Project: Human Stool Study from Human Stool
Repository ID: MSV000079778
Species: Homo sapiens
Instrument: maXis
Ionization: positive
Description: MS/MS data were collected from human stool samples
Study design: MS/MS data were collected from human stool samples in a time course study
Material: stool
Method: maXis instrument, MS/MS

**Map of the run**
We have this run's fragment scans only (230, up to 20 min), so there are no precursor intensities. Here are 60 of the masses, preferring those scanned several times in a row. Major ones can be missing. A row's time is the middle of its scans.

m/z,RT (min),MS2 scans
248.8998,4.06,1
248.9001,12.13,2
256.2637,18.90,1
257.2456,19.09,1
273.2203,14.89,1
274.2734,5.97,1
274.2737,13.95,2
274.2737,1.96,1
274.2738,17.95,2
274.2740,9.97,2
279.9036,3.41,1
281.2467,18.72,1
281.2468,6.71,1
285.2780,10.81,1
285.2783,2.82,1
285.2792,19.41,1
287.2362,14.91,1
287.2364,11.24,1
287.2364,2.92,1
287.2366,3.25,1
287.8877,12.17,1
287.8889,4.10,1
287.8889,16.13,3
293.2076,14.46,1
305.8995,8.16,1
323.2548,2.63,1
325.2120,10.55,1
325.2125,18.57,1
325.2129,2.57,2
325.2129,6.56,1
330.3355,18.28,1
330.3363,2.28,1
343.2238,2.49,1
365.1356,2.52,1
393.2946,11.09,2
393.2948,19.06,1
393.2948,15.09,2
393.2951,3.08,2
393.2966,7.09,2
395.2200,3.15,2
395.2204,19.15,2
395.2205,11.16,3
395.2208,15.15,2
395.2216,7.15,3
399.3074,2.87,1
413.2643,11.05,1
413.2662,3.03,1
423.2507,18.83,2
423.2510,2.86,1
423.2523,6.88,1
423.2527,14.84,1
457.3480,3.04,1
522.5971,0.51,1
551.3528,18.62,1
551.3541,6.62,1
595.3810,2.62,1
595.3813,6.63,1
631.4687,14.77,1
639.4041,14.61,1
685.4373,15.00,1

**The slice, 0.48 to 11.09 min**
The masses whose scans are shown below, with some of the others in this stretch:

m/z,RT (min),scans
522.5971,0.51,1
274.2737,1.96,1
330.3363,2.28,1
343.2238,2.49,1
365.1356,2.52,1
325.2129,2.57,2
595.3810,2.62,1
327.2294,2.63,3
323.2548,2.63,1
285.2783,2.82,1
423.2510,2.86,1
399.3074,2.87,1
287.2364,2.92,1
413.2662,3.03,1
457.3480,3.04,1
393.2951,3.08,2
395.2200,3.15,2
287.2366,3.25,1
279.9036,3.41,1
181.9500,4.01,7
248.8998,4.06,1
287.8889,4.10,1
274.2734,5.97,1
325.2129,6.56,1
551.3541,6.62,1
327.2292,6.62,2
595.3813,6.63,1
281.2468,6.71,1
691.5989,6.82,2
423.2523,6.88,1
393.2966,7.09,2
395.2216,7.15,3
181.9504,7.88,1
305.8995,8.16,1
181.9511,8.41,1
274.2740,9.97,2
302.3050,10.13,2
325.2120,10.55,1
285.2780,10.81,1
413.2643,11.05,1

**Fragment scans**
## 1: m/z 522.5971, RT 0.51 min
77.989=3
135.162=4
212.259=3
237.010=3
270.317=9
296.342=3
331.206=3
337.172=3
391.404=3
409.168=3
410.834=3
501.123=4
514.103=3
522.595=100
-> Best ion formula, uncertain: C36H76N+.

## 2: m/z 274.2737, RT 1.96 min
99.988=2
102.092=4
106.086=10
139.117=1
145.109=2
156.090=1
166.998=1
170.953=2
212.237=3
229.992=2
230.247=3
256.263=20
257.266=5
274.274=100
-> Best ion formula, uncertain: C16H36NO2+. (p = 0.87).
Candidates, with the chance of each:
- Palmitic acid, CCCCCCCCCCCCCCCC(=O)O as [M+NH4]+, p=0.25
- Lauryldiethanolamine, CCCCCCCCCCCCN(CCO)CCO as [M+H]+, p=0.04
- none of these, p=0.71
Assigned peaks:
- 102.092 C5H12NO+ (loss of C11H24O)
- 106.086 C4H12NO2+ (loss of C12H24)
- 212.237 C14H30N+ (loss of C2H6O2)
- 230.247 C14H32NO+ (loss of C2H4O)
- 256.263 C16H34NO+ (loss of H2O)
- 274.274 precursor

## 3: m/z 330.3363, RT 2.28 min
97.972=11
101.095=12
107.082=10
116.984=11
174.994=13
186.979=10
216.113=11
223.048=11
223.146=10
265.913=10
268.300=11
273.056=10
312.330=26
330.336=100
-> Best ion formula, uncertain: C20H44NO2+. This scan alone may not settle the call.

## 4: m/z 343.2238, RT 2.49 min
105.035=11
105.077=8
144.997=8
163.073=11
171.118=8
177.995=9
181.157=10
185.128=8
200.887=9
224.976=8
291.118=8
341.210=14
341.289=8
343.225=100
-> The ion is C20H32NaO3+. This ion alone may not settle the call.

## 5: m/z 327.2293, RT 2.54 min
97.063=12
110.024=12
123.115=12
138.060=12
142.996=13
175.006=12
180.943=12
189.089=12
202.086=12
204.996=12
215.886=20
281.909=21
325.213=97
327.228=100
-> Best ion formula, uncertain: C20H32NaO2+. This ion alone may not settle the call.

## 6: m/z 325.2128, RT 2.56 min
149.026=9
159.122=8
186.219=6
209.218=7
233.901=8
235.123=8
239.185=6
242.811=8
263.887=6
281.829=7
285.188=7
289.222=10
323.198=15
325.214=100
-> The ion is C20H30NaO2+. This ion alone may not settle the call.

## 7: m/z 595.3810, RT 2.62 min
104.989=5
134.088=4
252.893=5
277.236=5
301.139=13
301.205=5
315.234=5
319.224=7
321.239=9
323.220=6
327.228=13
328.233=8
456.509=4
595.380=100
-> [M+Na]+ of C31H56O9; a weak lead is CCCCCCCCCc1ccc(OCCOCCOCCOCCOCCOCCOCCOCCO)cc1 or something close to it. This ion alone may not settle the call. (p = 0.51).
Assigned peaks:
- 277.236 C15H33O4+
- 315.234 C21H31O2+
- 595.380 precursor

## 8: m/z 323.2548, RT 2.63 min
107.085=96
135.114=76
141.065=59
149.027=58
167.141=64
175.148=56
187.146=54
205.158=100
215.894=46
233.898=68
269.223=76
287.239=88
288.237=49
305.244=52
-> Best ion formula, uncertain: C20H35O3+. This scan alone may not settle the call. Much of the strong signal is not assigned to this ion.

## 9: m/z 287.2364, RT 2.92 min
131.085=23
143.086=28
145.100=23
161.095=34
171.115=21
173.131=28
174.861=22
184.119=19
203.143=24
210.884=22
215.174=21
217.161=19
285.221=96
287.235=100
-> The ion is C20H31O+.

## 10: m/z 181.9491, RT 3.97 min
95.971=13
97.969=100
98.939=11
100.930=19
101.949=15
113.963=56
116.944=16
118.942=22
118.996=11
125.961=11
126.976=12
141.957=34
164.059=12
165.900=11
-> Likely inorganic or metal-containing ion. This scan alone may not settle the call. (p = 0.78)

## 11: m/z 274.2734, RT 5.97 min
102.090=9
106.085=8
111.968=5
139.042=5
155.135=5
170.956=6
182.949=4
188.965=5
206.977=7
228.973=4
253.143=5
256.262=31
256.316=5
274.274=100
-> Best ion formula, uncertain: C16H36NO2+.

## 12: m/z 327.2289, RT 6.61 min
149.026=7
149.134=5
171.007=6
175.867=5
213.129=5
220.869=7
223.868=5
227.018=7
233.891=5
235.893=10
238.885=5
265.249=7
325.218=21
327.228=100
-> Best ion formula, uncertain: C20H32NaO2+. This ion alone may not settle the call.

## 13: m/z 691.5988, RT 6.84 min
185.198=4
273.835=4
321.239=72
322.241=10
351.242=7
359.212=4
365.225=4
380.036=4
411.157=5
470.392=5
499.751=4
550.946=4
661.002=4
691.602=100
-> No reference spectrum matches. Formula candidates: C40H84O6P+, score 0.14.

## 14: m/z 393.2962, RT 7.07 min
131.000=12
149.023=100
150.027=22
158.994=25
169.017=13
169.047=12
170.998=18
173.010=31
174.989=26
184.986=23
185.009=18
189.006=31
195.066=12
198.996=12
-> Best ion formula, uncertain: C22H42NaO4+. This scan alone may not settle the call. Much of the strong signal is not assigned to this ion.

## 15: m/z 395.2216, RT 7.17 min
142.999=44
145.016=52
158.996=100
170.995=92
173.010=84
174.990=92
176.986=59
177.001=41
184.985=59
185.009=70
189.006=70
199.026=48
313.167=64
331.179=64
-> Likely metal adduct ion. This scan alone may not settle the call. (p = 0.59)

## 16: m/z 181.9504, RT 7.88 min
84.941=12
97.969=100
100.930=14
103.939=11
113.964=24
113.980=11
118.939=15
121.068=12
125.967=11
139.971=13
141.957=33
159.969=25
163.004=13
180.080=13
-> Likely inorganic or metal-containing ion. This scan alone may not settle the call. (p = 0.78)

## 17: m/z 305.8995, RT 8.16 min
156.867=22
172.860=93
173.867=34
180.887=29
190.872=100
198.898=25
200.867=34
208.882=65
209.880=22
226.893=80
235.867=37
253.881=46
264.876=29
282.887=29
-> Likely inorganic or metal-containing ion. This scan alone may not settle the call. (p = 0.78)

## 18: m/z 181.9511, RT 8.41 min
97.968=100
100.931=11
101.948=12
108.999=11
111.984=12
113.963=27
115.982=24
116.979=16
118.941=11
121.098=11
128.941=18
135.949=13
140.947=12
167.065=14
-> Likely inorganic or metal-containing ion. This scan alone may not settle the call. (p = 0.78)

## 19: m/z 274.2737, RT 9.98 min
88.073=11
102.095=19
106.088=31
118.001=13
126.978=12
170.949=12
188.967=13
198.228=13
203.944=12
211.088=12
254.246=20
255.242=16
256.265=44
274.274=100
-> Best ion formula, uncertain: C16H36NO2+. Much of the strong signal is not assigned to this ion.

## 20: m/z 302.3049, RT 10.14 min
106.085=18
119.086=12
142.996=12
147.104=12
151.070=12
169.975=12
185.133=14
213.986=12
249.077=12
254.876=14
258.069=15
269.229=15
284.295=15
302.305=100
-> Best ion formula, uncertain: C18H40NO2+.

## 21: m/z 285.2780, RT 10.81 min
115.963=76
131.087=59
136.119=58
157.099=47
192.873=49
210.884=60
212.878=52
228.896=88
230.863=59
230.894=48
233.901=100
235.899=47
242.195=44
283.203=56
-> Best ion formula, uncertain: C18H37O2+. This scan alone may not settle the call. Much of the strong signal is not assigned to this ion.

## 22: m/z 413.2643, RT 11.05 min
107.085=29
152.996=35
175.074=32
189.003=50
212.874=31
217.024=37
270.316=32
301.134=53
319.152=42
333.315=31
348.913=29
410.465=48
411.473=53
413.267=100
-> Best ion formula, uncertain: C24H38NaO4+. This ion alone may not settle the call. Much of the strong signal is not assigned to this ion.

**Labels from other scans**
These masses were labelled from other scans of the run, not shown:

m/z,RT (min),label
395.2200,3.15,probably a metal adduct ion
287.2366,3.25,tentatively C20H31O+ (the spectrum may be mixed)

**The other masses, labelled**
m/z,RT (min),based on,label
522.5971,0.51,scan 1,tentatively C36H76N+
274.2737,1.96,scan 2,tentatively C16H36NO2+
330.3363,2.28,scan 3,tentatively C20H44NO2+
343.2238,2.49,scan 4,probably C20H32NaO3+
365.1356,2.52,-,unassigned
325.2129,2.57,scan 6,probably C20H30NaO2+
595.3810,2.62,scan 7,"tentatively CCCCCCCCCc1ccc(OCCOCCOCCOCCOCCOCCOCCOCCO)cc1 or an isomer, C31H56O9 [M+Na]+, usually a lab contaminant"
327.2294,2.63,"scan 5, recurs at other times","tentatively C20H32NaO2+ (perhaps background, or a peak's tail)"
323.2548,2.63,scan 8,tentatively C20H35O3+ (the spectrum may be mixed)
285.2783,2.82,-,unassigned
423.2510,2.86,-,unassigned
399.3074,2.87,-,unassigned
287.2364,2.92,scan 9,probably C20H31O+
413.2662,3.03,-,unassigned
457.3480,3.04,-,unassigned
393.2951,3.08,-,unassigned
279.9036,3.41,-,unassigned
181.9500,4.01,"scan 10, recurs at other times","probably an inorganic or metal-containing ion (perhaps background, or a peak's tail)"
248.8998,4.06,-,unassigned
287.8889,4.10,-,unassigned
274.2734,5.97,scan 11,tentatively C16H36NO2+
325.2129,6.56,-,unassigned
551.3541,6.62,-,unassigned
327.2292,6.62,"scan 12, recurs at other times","tentatively C20H32NaO2+ (perhaps background, or a peak's tail)"
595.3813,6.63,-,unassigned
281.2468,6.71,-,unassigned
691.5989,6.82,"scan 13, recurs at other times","unassigned (perhaps background, or a peak's tail)"
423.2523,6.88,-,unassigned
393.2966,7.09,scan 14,tentatively C22H42NaO4+ (the spectrum may be mixed)
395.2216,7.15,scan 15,probably a metal adduct ion
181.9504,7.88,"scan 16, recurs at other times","probably an inorganic or metal-containing ion (perhaps background, or a peak's tail)"
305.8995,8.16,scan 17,probably an inorganic or metal-containing ion
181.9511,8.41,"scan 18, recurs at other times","probably an inorganic or metal-containing ion (perhaps background, or a peak's tail)"
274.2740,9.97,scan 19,tentatively C16H36NO2+ (the spectrum may be mixed)
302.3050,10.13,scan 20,tentatively C18H40NO2+
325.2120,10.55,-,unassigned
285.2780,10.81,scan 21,tentatively C18H37O2+ (the spectrum may be mixed)
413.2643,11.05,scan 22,tentatively C24H38NaO4+ (the spectrum may be mixed)